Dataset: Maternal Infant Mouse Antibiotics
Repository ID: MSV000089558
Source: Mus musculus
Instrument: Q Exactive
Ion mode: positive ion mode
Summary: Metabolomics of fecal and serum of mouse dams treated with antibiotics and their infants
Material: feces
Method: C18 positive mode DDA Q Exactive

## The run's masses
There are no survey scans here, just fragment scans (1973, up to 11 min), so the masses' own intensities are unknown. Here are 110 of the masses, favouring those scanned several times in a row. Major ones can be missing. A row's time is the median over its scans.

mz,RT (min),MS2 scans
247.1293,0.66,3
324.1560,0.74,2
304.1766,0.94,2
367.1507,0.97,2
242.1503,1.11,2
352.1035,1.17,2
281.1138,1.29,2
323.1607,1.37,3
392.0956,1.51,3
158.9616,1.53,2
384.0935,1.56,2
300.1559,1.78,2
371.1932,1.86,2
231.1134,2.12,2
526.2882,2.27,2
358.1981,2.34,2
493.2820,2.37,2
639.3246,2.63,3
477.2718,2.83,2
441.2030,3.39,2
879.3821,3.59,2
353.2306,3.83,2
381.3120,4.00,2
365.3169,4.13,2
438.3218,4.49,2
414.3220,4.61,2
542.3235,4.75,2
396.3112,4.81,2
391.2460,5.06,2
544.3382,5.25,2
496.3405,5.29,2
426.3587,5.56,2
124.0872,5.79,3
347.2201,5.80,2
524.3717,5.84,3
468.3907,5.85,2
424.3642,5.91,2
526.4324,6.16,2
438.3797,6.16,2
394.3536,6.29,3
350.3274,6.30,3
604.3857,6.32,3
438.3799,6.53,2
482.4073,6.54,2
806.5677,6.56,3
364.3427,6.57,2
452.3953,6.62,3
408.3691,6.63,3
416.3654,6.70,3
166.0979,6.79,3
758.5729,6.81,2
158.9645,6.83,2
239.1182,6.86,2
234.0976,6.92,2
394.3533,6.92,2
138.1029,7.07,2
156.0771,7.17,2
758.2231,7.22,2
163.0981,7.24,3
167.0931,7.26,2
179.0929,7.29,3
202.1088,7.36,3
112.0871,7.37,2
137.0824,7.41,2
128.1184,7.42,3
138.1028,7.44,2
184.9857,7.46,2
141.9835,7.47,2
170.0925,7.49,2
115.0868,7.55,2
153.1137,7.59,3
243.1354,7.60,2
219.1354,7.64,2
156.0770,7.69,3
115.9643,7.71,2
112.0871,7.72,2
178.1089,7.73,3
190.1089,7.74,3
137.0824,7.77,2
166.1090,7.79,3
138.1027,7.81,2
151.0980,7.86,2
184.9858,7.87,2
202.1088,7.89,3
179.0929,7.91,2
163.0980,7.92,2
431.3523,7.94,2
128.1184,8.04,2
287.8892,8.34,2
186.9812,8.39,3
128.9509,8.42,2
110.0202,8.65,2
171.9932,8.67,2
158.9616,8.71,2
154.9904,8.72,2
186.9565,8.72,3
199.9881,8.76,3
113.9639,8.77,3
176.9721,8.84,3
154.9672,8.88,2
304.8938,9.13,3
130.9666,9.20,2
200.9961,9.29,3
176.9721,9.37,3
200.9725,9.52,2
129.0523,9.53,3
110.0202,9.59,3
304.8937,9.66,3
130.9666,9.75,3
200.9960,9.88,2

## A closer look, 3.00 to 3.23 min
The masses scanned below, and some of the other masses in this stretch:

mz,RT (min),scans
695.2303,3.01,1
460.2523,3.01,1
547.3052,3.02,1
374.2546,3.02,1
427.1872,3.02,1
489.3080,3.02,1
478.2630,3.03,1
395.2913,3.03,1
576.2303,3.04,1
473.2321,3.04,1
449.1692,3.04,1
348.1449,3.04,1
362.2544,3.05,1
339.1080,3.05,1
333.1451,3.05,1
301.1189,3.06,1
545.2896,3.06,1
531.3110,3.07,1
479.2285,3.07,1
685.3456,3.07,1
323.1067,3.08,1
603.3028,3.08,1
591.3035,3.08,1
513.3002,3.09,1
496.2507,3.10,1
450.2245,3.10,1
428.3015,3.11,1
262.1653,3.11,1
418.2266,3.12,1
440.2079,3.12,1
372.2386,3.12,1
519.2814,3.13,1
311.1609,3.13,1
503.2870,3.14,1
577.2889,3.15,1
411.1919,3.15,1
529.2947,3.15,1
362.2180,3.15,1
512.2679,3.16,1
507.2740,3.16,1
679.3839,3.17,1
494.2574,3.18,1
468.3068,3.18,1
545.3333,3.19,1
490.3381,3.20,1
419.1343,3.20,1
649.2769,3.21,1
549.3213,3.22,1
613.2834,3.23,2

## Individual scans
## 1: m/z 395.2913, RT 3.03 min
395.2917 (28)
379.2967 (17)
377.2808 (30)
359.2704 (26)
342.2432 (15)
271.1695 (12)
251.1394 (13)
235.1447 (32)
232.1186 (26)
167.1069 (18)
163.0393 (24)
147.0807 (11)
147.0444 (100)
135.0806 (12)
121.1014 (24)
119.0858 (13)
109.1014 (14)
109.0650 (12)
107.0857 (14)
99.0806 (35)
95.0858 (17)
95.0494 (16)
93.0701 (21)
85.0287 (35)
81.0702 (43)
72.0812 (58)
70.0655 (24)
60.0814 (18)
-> Assigned ions: 235.1447 C13H19N2O2+, 147.0444 C9H7O2+, 99.0806 C6H11O+, 85.0287 C4H5O2+, 81.0702 C6H9+, 72.0812 C4H10N+. C22H39N2O4+; most likely C22H38N2O4 as [M+H]+. No structure assigned.

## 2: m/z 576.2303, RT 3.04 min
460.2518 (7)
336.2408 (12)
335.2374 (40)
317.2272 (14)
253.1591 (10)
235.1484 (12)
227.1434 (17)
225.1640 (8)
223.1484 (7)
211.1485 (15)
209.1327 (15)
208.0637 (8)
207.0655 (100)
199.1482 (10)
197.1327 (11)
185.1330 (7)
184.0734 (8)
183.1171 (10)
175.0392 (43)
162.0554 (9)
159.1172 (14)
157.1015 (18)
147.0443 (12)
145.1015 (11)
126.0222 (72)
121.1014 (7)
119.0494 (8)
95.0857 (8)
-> Fragments: 207.0655 C11H11O4+, 175.0392 C10H7O3+, 126.0222 C2H8NO3S+. Ion formula probably C26H42NO9S2+.
Ranked candidates for C26H43NO10S2 [M+H-H2O]+: Taurocholenate sulfate, CC(C=CC(=O)NCCS(=O)(=O)O)C1CCC2C3C(O)CC4CC(OS(=O)(=O)O)CCC4(C)C3CC(O)C12C 21%; something else 79%

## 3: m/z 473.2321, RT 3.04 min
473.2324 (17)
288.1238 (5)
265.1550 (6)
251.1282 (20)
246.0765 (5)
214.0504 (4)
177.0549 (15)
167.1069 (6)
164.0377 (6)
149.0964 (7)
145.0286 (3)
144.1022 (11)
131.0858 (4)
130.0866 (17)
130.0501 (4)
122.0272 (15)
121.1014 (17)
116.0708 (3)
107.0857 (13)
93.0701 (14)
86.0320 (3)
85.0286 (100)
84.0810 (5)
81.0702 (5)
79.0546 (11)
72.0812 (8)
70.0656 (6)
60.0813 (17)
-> Peaks explained: 251.1282 C14H19O4+, 130.0866 C6H12NO2+, 122.0272 C3H8NO2S+, 121.1014 C9H13+, 85.0286 C4H5O2+, 60.0813 C3H10N+. Ion formula probably C22H37N2O7S+.
Ranked candidates for C22H36N2O7S [M+H]+: CCC=CCC=CC(CC(=O)OC(CC(=O)[O-])C[N+](C)(C)C)SCC(NC(C)=O)C(=O)O (in silico) 13%; something else 87%

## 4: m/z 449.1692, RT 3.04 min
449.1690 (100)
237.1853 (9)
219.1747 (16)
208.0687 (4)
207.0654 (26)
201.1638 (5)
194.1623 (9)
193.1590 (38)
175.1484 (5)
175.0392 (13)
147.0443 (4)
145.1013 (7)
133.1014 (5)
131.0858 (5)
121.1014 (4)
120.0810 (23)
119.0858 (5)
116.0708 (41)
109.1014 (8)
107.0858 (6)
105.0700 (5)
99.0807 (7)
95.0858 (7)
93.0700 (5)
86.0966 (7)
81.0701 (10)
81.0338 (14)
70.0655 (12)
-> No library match. Ranked ion formulas (unconfirmed): C23H26N2NaO6+, score 0.16; C19H30ClN2O8+, score 0.10. Small ions: 120.0810 C8H10N+, 116.0708 C5H10NO2+, 81.0701 C6H9+, 81.0338 C5H5O+, 70.0655 C4H8N+.

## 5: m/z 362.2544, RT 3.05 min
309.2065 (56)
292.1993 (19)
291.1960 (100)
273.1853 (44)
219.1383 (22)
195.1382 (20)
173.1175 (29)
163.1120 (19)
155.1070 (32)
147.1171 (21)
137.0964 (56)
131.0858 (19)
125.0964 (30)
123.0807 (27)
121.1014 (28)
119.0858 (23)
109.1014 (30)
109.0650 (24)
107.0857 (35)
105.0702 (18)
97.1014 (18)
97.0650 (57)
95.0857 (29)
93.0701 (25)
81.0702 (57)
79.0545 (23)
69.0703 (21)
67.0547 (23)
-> Peaks explained: 309.2065 C18H29O4+, 291.1960 C18H27O3+, 97.0650 C6H9O+, 81.0702 C6H9+. C18H36NO6+; most likely C18H32O6 as [M+NH4]+. No structure assigned.
Ranked candidates for C18H32O6 [M+NH4]+: delta14-10-PhytoF, CCC(O)C=CC1OC(C(O)CCCCCCCC(=O)O)CC1O 13%; delta14-9-PhytoF, CCC(O)C=CC(O)C1CC(O)C(CCCCCCCC(=O)O)O1 9%; delta10-13-PhytoF, CCC1OC(C(O)C=CC(O)CCCCCCCC(=O)O)CC1O 4%; FA 18:2+4O, CCC(O)C1CC(O)C(C=CC(O)CCCCCCCC(=O)O)O1 4%; something else 70%

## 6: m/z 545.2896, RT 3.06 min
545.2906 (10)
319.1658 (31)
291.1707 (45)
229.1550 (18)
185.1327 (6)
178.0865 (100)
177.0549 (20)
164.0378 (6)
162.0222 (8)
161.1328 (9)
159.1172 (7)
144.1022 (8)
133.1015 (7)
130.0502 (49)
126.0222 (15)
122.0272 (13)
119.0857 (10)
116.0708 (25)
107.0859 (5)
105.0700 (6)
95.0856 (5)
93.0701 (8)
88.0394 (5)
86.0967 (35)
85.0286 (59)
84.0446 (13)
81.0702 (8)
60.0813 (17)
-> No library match. Ranked ion formulas (unconfirmed): C26H45N2O8S+, score 0.31. Small ions: 130.0502 C5H8NO3+, 116.0708 C5H10NO2+, 86.0967 C5H12N+, 85.0286 C4H5O2+, 60.0813 C3H10N+.

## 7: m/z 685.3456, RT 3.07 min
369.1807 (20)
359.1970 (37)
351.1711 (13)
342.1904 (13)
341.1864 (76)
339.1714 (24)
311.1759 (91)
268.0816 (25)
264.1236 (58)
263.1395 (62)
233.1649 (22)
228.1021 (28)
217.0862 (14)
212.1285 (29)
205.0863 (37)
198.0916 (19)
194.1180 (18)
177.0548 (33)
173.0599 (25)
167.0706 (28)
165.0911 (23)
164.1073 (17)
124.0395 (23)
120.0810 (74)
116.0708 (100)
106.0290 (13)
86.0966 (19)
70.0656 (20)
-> Fragment formulas: 341.1864 C20H25N2O3+, 311.1759 C19H23N2O2+, 120.0810 C8H10N+, 116.0708 C5H10NO2+. Ion formula probably C35H49N4O10+.

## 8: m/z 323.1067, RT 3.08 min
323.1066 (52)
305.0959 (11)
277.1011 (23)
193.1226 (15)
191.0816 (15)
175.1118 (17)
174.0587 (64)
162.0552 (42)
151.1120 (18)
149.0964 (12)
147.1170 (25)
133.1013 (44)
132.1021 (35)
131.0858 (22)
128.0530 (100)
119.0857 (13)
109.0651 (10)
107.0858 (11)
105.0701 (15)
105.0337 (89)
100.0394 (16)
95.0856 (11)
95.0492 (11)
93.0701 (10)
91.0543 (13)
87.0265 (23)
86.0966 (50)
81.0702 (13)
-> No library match. Ranked ion formulas (unconfirmed): C15H19N2O4S+, score 0.94. Top candidate: [M+H]+ of C15H18N2O4S. If C15H19N2O4S+: fragment formulas: 128.0530 C6H10NS+, 105.0337 C7H5O+. Mass differences fit H2O to 305.0959, CH2O2 to 277.1011.

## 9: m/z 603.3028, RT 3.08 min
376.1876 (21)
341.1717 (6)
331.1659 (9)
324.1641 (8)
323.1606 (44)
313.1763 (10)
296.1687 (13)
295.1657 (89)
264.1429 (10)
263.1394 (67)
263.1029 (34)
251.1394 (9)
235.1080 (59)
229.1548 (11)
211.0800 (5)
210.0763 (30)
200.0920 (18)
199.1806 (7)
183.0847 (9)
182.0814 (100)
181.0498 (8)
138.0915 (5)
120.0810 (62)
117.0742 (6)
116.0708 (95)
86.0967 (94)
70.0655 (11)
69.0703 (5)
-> Fragments: 295.1657 C15H23N2O4+, 182.0814 C9H12NO3+, 116.0708 C5H10NO2+, 86.0967 C5H12N+. C30H43N4O9+; most likely C30H42N4O9 as [M+H]+. No structure assigned. Likely class: Carboxylic acids and derivatives.

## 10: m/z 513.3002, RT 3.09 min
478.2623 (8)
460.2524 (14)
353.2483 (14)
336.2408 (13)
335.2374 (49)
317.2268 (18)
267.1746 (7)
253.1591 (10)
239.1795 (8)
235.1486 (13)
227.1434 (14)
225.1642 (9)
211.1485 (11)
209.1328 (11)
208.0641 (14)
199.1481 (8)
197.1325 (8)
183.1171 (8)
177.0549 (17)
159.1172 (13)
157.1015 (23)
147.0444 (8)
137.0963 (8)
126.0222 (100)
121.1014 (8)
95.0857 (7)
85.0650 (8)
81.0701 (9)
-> Ion formula probably C26H45N2O6S+. Another ion of the same compound would help confirm this.

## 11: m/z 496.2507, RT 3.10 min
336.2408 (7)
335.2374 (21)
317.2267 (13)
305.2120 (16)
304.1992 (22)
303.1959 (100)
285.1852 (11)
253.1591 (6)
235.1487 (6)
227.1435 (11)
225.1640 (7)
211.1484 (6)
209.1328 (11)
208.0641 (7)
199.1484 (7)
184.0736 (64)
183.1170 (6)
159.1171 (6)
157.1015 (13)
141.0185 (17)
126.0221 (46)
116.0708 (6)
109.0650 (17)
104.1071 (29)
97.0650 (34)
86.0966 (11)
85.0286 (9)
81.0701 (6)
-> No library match. No confident formula. Small ions: 157.1015 C12H13+, 141.0185 C6H5O4+, 109.0650 C7H9O+, 104.1071 C5H14NO+, 97.0650 C6H9O+.

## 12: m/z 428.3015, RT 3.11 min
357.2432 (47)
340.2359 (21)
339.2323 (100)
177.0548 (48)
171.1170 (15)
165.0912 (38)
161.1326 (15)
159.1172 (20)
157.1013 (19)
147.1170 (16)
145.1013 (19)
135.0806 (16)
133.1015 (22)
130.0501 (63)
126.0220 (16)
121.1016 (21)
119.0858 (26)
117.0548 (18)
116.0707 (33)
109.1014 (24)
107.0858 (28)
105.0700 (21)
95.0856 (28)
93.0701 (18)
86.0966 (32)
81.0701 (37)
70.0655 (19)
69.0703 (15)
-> Ion formula probably C23H42NO6+. This scan alone may not settle the call.

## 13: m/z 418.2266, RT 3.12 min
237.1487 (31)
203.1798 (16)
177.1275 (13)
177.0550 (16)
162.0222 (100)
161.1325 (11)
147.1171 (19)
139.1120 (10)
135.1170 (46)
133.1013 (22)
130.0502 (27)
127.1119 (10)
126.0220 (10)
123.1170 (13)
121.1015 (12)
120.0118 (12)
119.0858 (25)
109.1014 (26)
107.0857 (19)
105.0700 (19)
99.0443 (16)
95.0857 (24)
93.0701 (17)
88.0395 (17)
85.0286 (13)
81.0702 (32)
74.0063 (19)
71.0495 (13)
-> Assigned ions: 162.0222 C5H8NO3S+, 135.1170 C10H15+. C20H36NO6S+; most likely C20H35NO6S as [M+H]+. No structure assigned.
Ranked candidates for C20H35NO6S [M+H]+: CC(=O)NC(CS(=O)CC=C(C)CCC=C(C)CCC(O)C(C)(C)O)C(=O)O (in silico) 15%; something else 85%

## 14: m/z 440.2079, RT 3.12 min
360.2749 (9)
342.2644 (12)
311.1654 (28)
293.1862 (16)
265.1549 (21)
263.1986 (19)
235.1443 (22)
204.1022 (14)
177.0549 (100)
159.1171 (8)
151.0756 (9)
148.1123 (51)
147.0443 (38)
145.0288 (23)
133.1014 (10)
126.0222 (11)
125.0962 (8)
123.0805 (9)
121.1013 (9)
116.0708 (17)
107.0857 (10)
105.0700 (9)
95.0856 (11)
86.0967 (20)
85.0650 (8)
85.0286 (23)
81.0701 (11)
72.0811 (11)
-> Elutes with scan 13, and the two masses fit one molecule, C20H35NO6S, as [M+H]+ there and [M+Na]+ here. That would make the ion C20H35NNaO6S+.

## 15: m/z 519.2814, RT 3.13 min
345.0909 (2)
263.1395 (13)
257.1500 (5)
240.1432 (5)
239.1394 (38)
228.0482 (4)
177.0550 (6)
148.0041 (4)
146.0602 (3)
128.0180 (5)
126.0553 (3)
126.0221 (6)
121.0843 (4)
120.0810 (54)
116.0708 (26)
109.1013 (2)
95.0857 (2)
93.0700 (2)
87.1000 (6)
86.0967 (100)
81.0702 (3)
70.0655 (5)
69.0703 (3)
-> Assigned ions: 120.0810 C8H10N+, 86.0967 C5H12N+. Ion formula probably C26H39N4O7+.

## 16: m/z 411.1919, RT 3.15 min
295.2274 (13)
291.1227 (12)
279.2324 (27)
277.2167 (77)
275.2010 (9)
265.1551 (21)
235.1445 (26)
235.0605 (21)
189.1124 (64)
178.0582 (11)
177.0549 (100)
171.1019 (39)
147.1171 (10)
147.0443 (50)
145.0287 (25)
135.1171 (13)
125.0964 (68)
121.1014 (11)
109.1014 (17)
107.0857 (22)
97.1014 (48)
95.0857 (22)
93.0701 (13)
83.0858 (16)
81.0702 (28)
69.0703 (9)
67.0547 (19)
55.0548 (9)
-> Peaks explained: 177.0549 C10H9O3+, 125.0964 C8H13O+. C23H27N2O5+; most likely C23H26N2O5 as [M+H]+. No structure assigned.
Ranked candidates for C23H26N2O5 [M+H]+: COc1cc(C=CC(=O)NCCCCNC(=O)C=Cc2ccc(O)cc2)ccc1O 35%; Coumaroyl feruloylputrescine, COc1cc(C=CC(=O)N(CCCCN)C(=O)C=Cc2ccc(O)cc2)ccc1O 8%; something else 57%

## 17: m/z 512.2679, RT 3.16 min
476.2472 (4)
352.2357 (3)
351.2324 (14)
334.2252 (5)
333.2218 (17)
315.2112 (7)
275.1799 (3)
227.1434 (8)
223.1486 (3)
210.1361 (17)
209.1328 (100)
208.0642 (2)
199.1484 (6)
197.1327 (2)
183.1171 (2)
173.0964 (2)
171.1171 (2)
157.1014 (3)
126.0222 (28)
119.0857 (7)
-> Assigned ions: 333.2218 C24H29O+, 209.1328 C16H17+, 126.0222 C2H8NO3S+. C26H42NO7S+; most likely C26H41NO7S as [M+H]+. No structure assigned. Likely class: Steroids and steroid derivatives.
Ranked candidates for C26H41NO7S [M+H]+: CC(CCC(=O)NCCS(=O)(=O)O)C1CCC2C3C(O)CC4=CC(=O)CCC4(C)C3CC(O)C12C (in silico) 11%; something else 89%

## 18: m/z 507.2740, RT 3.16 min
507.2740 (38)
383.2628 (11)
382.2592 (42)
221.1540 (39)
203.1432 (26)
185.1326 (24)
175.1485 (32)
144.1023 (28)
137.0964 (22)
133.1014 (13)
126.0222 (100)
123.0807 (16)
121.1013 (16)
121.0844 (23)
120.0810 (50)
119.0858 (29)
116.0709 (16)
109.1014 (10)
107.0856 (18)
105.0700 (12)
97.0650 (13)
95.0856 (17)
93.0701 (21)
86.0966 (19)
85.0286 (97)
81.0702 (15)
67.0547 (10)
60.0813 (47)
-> Assigned product ions: 126.0222 C2H8NO3S+, 120.0810 C8H10N+, 85.0286 C4H5O2+. C23H43N2O8S+; most likely C23H42N2O8S as [M+H]+. No structure assigned.
Ranked candidates for C23H42N2O8S [M+H]+: C[N+](C)(C)CC(CC(=O)[O-])OC(=O)CCCCCCCC=CCCCC(=O)NCCS(=O)(=O)O (in silico) 11%; something else 89%

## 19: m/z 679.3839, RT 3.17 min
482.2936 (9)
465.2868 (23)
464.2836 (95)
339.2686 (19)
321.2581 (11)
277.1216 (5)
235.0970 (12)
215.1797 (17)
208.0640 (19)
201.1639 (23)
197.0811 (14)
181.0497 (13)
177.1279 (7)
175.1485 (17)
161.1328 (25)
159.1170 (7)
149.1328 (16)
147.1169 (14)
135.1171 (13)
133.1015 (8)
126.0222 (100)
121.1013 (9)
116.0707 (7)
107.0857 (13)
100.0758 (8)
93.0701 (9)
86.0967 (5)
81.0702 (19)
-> Peaks explained: 201.1639 C15H21+, 161.1328 C12H17+, 126.0222 C2H8NO3S+. C32H59N2O11S+; most likely C32H55NO11S as [M+NH4]+. No structure assigned. Likely class: Steroids and steroid derivatives.
Ranked candidates for C32H55NO11S [M+NH4]+: CC(CCC(=O)NCCS(=O)(=O)O)C1CCC2C3C(O)CC4CC(OC5OC(CO)C(O)C(O)C5O)CCC4(C)C3CCC12C (in silico) 9%; CC(CCC(=O)NCCS(=O)(=O)O)C1CCC2C3C(OC4OC(CO)C(O)C(O)C4O)CC4CC(O)CCC4(C)C3CCC12C (in silico) 3%; something else 88%

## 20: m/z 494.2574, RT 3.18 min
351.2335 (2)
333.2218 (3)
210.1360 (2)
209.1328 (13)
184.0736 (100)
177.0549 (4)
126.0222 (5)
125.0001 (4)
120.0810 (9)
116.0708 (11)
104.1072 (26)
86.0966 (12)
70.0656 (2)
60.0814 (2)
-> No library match. Ranked ion formulas (unconfirmed): C26H40NO6S+, score 0.46. Small ions: 120.0810 C8H10N+, 116.0708 C5H10NO2+, 104.1072 C5H14NO+, 86.0966 C5H12N+.

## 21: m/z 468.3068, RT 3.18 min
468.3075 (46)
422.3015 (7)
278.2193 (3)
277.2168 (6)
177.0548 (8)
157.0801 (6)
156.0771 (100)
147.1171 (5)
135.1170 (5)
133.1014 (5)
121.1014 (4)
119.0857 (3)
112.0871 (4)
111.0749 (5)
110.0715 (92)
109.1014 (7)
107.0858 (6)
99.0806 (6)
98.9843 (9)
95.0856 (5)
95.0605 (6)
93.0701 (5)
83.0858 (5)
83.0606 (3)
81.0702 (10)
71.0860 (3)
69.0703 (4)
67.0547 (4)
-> Fragments: 156.0771 C6H10N3O2+, 110.0715 C5H8N3+, 81.0702 C6H9+. C24H42N3O6+; most likely C24H41N3O6 as [M+H]+. No structure assigned.

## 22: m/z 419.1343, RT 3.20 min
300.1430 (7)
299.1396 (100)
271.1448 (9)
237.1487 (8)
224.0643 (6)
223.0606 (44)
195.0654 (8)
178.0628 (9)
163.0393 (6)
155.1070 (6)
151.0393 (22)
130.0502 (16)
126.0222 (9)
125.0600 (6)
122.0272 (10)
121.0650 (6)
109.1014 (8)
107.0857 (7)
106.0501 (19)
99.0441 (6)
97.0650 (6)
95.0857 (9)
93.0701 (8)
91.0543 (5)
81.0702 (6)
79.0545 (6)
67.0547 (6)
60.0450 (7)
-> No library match. No confident formula. Small ions: 130.0502 C5H8NO3+, 109.1014 C8H13+, 106.0501 C3H8NO3+, 95.0857 C7H11+, 93.0701 C7H9+.

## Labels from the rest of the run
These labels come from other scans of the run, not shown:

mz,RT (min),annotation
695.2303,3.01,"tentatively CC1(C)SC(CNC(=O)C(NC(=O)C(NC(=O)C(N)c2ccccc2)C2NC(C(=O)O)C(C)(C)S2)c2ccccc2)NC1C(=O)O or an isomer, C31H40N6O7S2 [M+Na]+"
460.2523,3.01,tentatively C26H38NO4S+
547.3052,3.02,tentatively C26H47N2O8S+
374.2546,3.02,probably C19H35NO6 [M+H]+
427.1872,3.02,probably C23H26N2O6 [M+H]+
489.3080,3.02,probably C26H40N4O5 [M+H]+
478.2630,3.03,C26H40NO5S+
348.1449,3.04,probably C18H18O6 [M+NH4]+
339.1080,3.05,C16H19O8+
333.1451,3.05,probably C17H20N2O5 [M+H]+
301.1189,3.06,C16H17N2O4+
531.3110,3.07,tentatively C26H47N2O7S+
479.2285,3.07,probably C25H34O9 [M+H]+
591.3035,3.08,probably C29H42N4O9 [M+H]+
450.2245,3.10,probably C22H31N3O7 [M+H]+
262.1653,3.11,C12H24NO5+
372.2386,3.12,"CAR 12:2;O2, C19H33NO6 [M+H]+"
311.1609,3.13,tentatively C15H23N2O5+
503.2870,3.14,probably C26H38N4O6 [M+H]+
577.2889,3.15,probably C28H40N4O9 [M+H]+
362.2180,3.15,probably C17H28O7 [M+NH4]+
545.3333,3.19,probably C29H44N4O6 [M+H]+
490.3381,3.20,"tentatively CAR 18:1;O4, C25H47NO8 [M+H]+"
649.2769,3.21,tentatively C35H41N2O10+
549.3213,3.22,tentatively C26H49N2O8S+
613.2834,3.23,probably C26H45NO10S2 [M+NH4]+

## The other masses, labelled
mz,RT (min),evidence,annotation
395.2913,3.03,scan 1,probably C22H38N2O4 [M+H]+
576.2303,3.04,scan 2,tentatively C26H42NO9S2+
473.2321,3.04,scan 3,tentatively C22H37N2O7S+
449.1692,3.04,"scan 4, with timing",probably [M+Na]+ of the molecule that gives 427.1872 (C23H26N2O6)
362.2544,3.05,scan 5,probably C18H32O6 [M+NH4]+
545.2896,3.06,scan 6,not assigned
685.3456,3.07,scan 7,tentatively C35H49N4O10+
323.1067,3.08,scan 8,not assigned
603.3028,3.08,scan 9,probably C30H42N4O9 [M+H]+
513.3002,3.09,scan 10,tentatively C26H45N2O6S+
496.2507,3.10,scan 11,not assigned
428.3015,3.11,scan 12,tentatively C23H42NO6+
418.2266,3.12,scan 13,probably C20H35NO6S [M+H]+
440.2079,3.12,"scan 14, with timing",probably [M+Na]+ of the molecule that gives 418.2266 (C20H35NO6S)
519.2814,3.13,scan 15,tentatively C26H39N4O7+
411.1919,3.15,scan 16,probably C23H26N2O5 [M+H]+
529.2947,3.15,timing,probably [M+NH4]+ of the molecule that gives 512.2679 (C26H41NO7S)
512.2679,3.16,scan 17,probably C26H41NO7S [M+H]+
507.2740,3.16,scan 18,probably C23H42N2O8S [M+H]+
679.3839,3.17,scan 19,probably C32H55NO11S [M+NH4]+
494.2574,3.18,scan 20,not assigned
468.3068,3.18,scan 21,probably C24H41N3O6 [M+H]+
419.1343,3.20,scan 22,not assigned

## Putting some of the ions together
- At 3.02 min, 2 masses probably come from one molecule, C23H26N2O6: 427.1872 [M+H]+ and 449.1692 [M+Na]+.
- At 3.12 min, 2 masses probably come from one molecule, C20H35NO6S: 418.2266 [M+H]+ and 440.2079 [M+Na]+.
- At 3.16 min, 2 masses probably come from one molecule, C26H41NO7S: 512.2679 [M+H]+ and 529.2947 [M+NH4]+.